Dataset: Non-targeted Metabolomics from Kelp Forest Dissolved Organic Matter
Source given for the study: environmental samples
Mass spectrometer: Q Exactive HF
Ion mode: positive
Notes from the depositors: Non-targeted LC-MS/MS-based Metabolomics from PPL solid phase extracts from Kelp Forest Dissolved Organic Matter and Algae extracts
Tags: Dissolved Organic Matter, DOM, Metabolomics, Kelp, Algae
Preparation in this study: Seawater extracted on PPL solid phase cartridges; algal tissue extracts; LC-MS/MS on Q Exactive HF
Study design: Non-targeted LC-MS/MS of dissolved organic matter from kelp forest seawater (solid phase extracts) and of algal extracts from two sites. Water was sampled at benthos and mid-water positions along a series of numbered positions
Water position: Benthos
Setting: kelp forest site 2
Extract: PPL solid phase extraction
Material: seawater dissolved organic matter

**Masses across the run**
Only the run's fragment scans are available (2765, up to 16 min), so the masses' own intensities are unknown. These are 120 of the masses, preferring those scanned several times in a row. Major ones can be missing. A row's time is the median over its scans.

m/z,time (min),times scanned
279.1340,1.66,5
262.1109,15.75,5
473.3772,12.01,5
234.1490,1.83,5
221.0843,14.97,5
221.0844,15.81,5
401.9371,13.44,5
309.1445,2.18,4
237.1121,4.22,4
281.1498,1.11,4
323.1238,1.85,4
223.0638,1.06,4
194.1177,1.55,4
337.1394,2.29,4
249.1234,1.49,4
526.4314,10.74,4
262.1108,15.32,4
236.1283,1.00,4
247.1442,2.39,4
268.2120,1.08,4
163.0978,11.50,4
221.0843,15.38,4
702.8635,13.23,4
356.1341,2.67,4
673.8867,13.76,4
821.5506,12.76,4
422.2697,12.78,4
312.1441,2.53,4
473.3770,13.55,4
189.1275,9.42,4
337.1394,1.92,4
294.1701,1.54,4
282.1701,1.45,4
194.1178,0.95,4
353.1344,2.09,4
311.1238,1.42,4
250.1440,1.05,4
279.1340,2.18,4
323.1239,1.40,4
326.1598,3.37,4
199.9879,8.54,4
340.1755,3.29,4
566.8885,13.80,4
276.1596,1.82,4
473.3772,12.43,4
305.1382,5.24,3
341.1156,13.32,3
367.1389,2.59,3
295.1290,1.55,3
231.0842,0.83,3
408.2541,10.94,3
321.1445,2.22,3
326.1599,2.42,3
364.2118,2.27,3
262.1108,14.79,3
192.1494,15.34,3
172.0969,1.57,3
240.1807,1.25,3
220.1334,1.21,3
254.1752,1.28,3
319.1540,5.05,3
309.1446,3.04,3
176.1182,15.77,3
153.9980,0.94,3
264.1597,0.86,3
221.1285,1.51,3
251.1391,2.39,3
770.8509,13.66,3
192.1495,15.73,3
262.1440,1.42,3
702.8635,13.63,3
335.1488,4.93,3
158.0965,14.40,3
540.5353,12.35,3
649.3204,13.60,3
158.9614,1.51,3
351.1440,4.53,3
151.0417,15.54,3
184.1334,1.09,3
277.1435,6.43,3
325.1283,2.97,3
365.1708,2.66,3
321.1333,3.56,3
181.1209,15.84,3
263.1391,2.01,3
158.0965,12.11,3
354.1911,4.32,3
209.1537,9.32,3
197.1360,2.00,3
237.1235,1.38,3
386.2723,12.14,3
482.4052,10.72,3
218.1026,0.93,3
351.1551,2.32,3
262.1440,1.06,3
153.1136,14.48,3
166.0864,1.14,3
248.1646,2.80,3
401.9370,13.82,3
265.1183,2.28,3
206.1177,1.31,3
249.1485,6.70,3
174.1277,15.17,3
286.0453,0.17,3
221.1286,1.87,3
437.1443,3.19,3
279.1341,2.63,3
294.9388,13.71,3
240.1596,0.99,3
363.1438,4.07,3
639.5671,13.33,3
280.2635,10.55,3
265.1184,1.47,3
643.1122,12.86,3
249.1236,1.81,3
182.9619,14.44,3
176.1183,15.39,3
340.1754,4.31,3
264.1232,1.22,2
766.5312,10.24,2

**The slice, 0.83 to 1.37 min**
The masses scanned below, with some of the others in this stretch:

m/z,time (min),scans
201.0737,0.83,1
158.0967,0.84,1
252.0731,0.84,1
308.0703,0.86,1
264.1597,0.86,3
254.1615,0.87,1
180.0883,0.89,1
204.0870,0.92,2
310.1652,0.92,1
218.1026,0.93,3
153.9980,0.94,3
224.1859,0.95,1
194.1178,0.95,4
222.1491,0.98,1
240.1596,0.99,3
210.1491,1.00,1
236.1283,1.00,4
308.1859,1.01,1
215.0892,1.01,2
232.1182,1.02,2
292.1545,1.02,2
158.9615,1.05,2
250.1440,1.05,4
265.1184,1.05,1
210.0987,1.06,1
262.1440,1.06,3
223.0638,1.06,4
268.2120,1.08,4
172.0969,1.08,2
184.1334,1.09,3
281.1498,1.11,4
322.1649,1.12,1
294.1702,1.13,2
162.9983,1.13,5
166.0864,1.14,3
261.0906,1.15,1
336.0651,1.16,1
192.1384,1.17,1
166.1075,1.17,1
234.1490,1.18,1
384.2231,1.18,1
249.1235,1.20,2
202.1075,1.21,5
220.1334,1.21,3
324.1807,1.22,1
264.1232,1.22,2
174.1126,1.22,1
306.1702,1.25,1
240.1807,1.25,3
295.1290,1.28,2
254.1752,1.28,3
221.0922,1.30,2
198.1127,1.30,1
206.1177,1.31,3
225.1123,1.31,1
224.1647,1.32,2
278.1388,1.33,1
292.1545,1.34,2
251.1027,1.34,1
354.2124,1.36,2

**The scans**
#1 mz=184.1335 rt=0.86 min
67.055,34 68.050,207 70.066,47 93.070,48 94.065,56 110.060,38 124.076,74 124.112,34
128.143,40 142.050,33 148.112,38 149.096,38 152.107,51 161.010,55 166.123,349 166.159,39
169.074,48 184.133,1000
Likely formula C10H17NO2 ([M+H]+, ion C10H18NO2+).
Peak assignments: m/z 184.133 precursor; m/z 166.123 C10H16NO+ loss of H2O; m/z 152.107 C9H14NO+ loss of CH4O; m/z 149.096 C10H13O+ loss of H2O + NH3; m/z 148.112 C10H14N+ loss of 2 H2O; m/z 128.143 C8H18N+ loss of C2O2; m/z 124.112 C8H14N+ loss of C2H4O2; m/z 124.076 C7H10NO+ loss of C3H8O; m/z 110.060 C6H8NO+ loss of C4H10O; m/z 94.065 C6H8N+ loss of C4H10O2; m/z 93.070 C7H9+ loss of C3H9NO2; m/z 70.066 C4H8N+; m/z 68.050 C4H6N+; m/z 67.055 C5H7+

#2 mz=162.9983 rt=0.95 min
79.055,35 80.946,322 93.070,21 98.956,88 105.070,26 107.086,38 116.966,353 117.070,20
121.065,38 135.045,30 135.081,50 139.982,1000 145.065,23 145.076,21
Likely inorganic or metal-containing ion.

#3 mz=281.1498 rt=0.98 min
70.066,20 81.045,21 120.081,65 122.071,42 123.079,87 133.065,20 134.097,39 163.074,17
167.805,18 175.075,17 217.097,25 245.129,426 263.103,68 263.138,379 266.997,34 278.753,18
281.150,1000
Composition C14H21N2O4+; not identified further.

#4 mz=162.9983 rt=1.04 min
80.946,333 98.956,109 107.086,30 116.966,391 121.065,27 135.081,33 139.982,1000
Likely inorganic or metal-containing ion.

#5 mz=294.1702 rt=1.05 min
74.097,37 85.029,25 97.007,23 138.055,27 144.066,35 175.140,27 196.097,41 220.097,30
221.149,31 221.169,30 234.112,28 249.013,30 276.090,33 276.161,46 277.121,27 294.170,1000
Best ion formula, uncertain: C16H24NO4+.
Peak assignments: m/z 294.170 precursor; m/z 276.161 C16H22NO3+ loss of H2O; m/z 220.097 C12H14NO3+ loss of C4H10O; m/z 196.097 C10H14NO3+ loss of C6H10O; m/z 144.066 C6H10NO3+; m/z 138.055 C7H8NO2+; m/z 85.029 C4H5O2+; m/z 74.097 C4H12N+

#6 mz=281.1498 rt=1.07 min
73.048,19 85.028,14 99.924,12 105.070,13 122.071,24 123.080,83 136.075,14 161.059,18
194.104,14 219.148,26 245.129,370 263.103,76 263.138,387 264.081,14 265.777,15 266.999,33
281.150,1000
Composition C14H21N2O4+; not identified further.

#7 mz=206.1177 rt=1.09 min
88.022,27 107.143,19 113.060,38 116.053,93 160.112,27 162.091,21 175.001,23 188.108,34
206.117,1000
Composition C12H16NO2+; not identified further. This scan alone may not settle the call.

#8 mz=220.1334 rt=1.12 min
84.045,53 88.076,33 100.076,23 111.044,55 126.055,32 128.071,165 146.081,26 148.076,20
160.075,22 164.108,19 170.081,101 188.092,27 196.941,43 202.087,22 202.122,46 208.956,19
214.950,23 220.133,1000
Likely formula C13H17NO2 ([M+H]+, ion C13H18NO2+).
Peak assignments: m/z 220.133 precursor; m/z 164.108 C10H14NO+ loss of C3H4O; m/z 148.076 C9H10NO+ loss of C4H8O; m/z 128.071 C6H10NO2+ loss of C7H8; m/z 126.055 C6H8NO2+ loss of C7H10; m/z 111.044 C6H7O2+; m/z 100.076 C5H10NO+; m/z 88.076 C4H10NO+; m/z 84.045 C4H6NO+

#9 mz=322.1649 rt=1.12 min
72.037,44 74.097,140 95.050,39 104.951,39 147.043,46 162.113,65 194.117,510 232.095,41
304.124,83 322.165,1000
Best ion formula, uncertain: C17H24NO5+.
Peak assignments: m/z 322.165 precursor; m/z 194.117 C11H16NO2+; m/z 162.113 C7H16NO3+; m/z 95.050 C6H7O+; m/z 74.097 C4H12N+

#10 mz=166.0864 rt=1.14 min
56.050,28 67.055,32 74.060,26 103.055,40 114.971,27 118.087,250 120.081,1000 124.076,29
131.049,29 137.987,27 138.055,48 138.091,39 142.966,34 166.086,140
Composition C9H12NO2+; not identified further.
Peak assignments: m/z 166.086 precursor; m/z 138.055 C7H8NO2+ loss of C2H4; m/z 120.081 C8H10N+ loss of CH2O2; m/z 103.055 C8H7+ loss of CH5NO2

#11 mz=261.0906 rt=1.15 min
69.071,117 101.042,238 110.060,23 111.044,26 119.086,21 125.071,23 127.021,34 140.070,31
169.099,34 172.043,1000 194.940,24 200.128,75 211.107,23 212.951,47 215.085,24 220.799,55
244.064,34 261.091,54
Likely formula C10H16N2O4S ([M+H]+, ion C10H17N2O4S+). Class: Carboxylic acids and derivatives.
Peak assignments: m/z 261.091 precursor; m/z 172.043 C7H10NO2S+ loss of C3H7NO2; m/z 101.042 C5H9S+; m/z 69.071 C5H9+

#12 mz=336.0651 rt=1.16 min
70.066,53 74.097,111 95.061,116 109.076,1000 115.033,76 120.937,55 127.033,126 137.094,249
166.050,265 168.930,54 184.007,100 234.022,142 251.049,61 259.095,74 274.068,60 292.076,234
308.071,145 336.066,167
Best ion formula, uncertain: C14H14N3O5S+.
Peak assignments: m/z 336.066 precursor; m/z 308.071 C13H14N3O4S+ loss of CO; m/z 292.076 C13H14N3O3S+ loss of CO2; m/z 251.049 C11H11N2O3S+ loss of C3H3NO2; m/z 234.022 C11H8NO3S+; m/z 184.007 C7H6NO3S+; m/z 166.050 C8H8NO3+; m/z 127.033 C5H7N2S+; m/z 115.033 C4H7N2S+; m/z 109.076 C6H9N2+; m/z 95.061 C5H7N2+; m/z 70.066 C4H8N+

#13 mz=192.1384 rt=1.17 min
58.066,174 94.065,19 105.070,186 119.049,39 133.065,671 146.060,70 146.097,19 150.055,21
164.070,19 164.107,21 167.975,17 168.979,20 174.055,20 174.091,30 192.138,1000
Composition C12H18NO+; not identified further.
Peak assignments: m/z 192.138 precursor; m/z 133.065 C9H9O+ loss of C3H9N; m/z 119.049 C8H7O+ loss of C4H11N; m/z 105.070 C8H9+ loss of C4H9NO; m/z 58.066 C3H8N+

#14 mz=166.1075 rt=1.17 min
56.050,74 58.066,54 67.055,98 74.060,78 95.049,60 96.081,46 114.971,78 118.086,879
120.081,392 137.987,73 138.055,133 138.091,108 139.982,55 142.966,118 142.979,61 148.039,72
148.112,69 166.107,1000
Composition C6H16NO4+; not identified further.
Structure candidates for C6H15NO4 [M+H]+, most likely first: 2-hydroxy-N,N-bis(2-hydroxyethyl)ethanamine oxide, [O-][N+](CCO)(CCO)CCO, p=0.45; other, p=0.55
Peak assignments: m/z 166.107 precursor; m/z 118.086 C5H12NO2+ loss of CH4O2; m/z 95.049 C6H7O+; m/z 74.060 C3H8NO+ loss of C3H8O3; m/z 67.055 C5H7+; m/z 58.066 C3H8N+; m/z 56.050 C3H6N+

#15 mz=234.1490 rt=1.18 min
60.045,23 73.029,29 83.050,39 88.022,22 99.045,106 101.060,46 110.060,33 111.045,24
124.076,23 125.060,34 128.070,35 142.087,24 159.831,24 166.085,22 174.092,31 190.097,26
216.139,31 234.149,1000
Composition C14H20NO2+; not identified further.
Peak assignments: m/z 234.149 precursor; m/z 216.139 C14H18NO+ loss of H2O; m/z 174.092 C11H12NO+ loss of C3H8O; m/z 142.087 C7H12NO2+ loss of C7H8; m/z 128.070 C6H10NO2+; m/z 125.060 C7H9O2+; m/z 124.076 C7H10NO+; m/z 111.045 C6H7O2+; m/z 110.060 C6H8NO+; m/z 101.060 C5H9O2+; m/z 99.045 C5H7O2+; m/z 83.050 C5H7O+; m/z 73.029 C3H5O2+; m/z 60.045 C2H6NO+

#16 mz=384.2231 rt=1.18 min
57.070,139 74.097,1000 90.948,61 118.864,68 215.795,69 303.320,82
Best ion formula, uncertain: C16H34NO9+. Another ion of the same compound would help confirm this.
Peak assignments: m/z 74.097 C4H12N+; m/z 57.070 C4H9+

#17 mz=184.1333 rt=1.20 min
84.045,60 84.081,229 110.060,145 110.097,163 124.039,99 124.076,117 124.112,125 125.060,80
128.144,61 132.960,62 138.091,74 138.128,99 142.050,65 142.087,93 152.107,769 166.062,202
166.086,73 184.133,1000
Composition C10H18NO2+; not identified further.
Peak assignments: m/z 184.133 precursor; m/z 152.107 C9H14NO+ loss of CH4O; m/z 142.087 C7H12NO2+ loss of C3H6; m/z 138.128 C9H16N+ loss of CH2O2; m/z 138.091 C8H12NO+ loss of C2H6O; m/z 128.144 C8H18N+ loss of C2O2; m/z 125.060 C7H9O2+ loss of C3H9N; m/z 124.112 C8H14N+ loss of C2H4O2; m/z 124.076 C7H10NO+ loss of C3H8O; m/z 110.097 C7H12N+ loss of C3H6O2; m/z 110.060 C6H8NO+ loss of C4H10O; m/z 84.081 C5H10N+; m/z 84.045 C4H6NO+

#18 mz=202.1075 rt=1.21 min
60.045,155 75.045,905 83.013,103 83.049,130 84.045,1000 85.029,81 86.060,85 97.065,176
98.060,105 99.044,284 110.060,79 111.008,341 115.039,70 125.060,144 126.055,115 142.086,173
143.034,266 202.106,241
Composition C9H16NO4+; not identified further. This scan alone may not settle the call.
Peak assignments: m/z 202.106 precursor; m/z 143.034 C6H7O4+ loss of C3H9N; m/z 142.086 C7H12NO2+ loss of C2H4O2; m/z 126.055 C6H8NO2+ loss of C3H8O2; m/z 125.060 C7H9O2+ loss of C2H7NO2; m/z 115.039 C5H7O3+ loss of C4H9NO; m/z 111.008 C5H3O3+; m/z 110.060 C6H8NO+ loss of C3H8O3; m/z 99.044 C5H7O2+; m/z 98.060 C5H8NO+; m/z 97.065 C6H9O+; m/z 86.060 C4H8NO+; m/z 85.029 C4H5O2+; m/z 84.045 C4H6NO+; m/z 83.049 C5H7O+; m/z 83.013 C4H3O2+; m/z 75.045 C3H7O2+; m/z 60.045 C2H6NO+

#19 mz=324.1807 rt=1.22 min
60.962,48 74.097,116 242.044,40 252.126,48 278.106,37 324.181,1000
Best ion formula, uncertain: C17H26NO5+. This scan alone may not settle the call.

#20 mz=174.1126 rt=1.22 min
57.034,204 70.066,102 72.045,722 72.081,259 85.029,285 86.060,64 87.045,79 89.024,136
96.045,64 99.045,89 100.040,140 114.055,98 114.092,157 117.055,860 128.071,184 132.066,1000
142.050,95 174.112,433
Likely formula C8H15NO3 ([M+H]+, ion C8H16NO3+).
Structure candidates for C8H15NO3 [M+H]+, most likely first: methyl 2-propan-2-yl-1,2-oxazolidine-5-carboxylate, COC(=O)C1CCN(C(C)C)O1, p=0.16; other, p=0.84
Peak assignments: m/z 174.112 precursor; m/z 132.066 C5H10NO3+ loss of C3H6; m/z 128.071 C6H10NO2+ loss of C2H6O; m/z 117.055 C5H9O3+ loss of C3H7N; m/z 114.092 C6H12NO+ loss of C2H4O2; m/z 114.055 C5H8NO2+ loss of C3H8O; m/z 100.040 C4H6NO2+ loss of C4H10O; m/z 99.045 C5H7O2+ loss of C3H9NO; m/z 96.045 C5H6NO+; m/z 89.024 C3H5O3+ loss of C5H11N; m/z 87.045 C4H7O2+ loss of C4H9NO; m/z 86.060 C4H8NO+ loss of C4H8O2; m/z 85.029 C4H5O2+ loss of C4H11NO; m/z 72.081 C4H10N+; m/z 72.045 C3H6NO+; m/z 70.066 C4H8N+; m/z 57.034 C3H5O+

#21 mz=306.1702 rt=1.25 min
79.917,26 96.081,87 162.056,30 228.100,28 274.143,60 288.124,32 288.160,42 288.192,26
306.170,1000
Likely formula C17H23NO4 ([M+H]+, ion C17H24NO4+).

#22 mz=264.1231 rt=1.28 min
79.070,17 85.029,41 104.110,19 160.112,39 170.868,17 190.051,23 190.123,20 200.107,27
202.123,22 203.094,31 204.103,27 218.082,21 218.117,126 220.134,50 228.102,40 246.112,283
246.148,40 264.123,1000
Likely formula C14H17NO4 ([M+H]+, ion C14H18NO4+).
Peak assignments: m/z 264.123 precursor; m/z 246.112 C14H16NO3+ loss of H2O; m/z 228.102 C14H14NO2+ loss of 2 H2O; m/z 220.134 C13H18NO2+ loss of CO2; m/z 218.117 C13H16NO2+ loss of CH2O2; m/z 218.082 C12H12NO3+ loss of C2H6O; m/z 204.103 C12H14NO2+ loss of C2H4O2; m/z 203.094 C12H13NO2+•; m/z 202.123 C13H16NO+ loss of CH2O3; m/z 200.107 C13H14NO+ loss of CH2O2 + H2O; m/z 190.123 C12H16NO+ loss of C2H2O3; m/z 190.051 C10H8NO3+ loss of C4H10O; m/z 160.112 C11H14N+; m/z 85.029 C4H5O2+

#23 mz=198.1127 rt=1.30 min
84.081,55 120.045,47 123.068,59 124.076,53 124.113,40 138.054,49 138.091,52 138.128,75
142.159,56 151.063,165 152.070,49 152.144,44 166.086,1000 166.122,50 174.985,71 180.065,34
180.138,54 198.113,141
Likely formula C10H15NO3 ([M+H]+, ion C10H16NO3+).
Peak assignments: m/z 198.113 precursor; m/z 166.086 C9H12NO2+ loss of CH4O; m/z 151.063 C8H9NO2+•; m/z 138.054 C7H8NO2+ loss of C3H8O; m/z 124.076 C7H10NO+ loss of C3H6O2; m/z 120.045 C7H6NO+; m/z 84.081 C5H10N+

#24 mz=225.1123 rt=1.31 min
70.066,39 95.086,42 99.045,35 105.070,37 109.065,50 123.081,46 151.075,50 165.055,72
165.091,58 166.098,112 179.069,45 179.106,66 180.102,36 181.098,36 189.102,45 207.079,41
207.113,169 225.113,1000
Mass differences fit C2H4O2 to 165.091. Small ions: 166.098 C8H12N3O+, 123.081 C8H11O+, 109.065 C7H9O+, 105.070 C8H9+, 99.045 C5H7O2+, 95.086 C7H11+, 70.066 C4H8N+. Commonly read as 70.066 (proline immonium), though other structures fit. No formula scored well. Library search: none.

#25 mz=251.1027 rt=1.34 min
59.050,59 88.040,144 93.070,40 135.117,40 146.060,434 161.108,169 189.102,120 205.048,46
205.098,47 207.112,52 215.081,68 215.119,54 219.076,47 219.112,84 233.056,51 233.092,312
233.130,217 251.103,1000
Composition C12H15N2O4+; not identified further.
Peak assignments: m/z 251.103 precursor; m/z 233.092 C12H13N2O3+ loss of H2O; m/z 219.076 C11H11N2O3+ loss of CH4O; m/z 215.081 C12H11N2O2+ loss of 2 H2O; m/z 205.098 C11H13N2O2+ loss of CH2O2; m/z 189.102 C11H13N2O+ loss of CH2O3; m/z 161.108 C10H13N2+ loss of C2H2O4; m/z 146.060 C9H8NO+; m/z 135.117 C10H15+; m/z 93.070 C7H9+; m/z 88.040 C3H6NO2+; m/z 59.050 C3H7O+

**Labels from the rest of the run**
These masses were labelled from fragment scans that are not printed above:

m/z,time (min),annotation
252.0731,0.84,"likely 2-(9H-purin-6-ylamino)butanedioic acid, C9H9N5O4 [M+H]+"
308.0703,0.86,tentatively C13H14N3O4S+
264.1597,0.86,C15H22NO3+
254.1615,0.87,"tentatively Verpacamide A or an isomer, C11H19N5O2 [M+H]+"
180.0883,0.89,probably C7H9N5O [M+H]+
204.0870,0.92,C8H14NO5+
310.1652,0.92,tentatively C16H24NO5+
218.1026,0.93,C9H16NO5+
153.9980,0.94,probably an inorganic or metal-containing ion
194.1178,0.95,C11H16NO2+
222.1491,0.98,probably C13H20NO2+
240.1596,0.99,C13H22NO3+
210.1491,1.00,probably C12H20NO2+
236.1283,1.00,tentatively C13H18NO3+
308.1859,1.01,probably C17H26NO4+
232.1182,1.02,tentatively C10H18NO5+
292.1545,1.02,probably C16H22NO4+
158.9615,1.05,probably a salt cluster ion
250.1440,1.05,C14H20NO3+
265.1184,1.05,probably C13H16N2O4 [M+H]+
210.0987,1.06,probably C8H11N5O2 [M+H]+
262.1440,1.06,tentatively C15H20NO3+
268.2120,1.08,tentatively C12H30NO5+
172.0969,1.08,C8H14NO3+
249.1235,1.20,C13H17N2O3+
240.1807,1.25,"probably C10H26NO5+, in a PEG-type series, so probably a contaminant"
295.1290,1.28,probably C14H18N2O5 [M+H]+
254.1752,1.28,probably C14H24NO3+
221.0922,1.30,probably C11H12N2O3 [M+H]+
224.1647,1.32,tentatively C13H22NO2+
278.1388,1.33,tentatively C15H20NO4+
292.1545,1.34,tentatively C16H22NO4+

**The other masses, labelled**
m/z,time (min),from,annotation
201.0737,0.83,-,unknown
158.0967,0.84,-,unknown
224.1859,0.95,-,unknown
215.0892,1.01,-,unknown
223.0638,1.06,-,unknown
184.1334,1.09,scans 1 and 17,probably C10H17NO2 [M+H]+
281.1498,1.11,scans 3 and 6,probably C14H21N2O4+
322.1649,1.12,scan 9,tentatively C17H24NO5+
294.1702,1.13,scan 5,tentatively C16H24NO4+
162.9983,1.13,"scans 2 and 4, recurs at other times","probably an inorganic or metal-containing ion (perhaps background, or a peak's tail)"
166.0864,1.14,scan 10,C9H12NO2+
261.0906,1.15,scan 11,probably C10H16N2O4S [M+H]+
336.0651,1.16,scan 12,tentatively C14H14N3O5S+
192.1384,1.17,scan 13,C12H18NO+
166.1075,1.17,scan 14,C6H16NO4+
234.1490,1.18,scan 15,C14H20NO2+
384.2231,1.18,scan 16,tentatively C16H34NO9+
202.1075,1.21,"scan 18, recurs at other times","probably C9H16NO4+ (perhaps background, or a peak's tail)"
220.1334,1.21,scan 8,probably C13H17NO2 [M+H]+
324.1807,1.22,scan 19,tentatively C17H26NO5+
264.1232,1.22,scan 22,probably C14H17NO4 [M+H]+
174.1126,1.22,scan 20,probably C8H15NO3 [M+H]+
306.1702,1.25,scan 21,probably C17H23NO4 [M+H]+
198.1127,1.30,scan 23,probably C10H15NO3 [M+H]+
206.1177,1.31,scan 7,probably C12H16NO2+
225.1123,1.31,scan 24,unknown
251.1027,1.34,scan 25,C12H15N2O4+
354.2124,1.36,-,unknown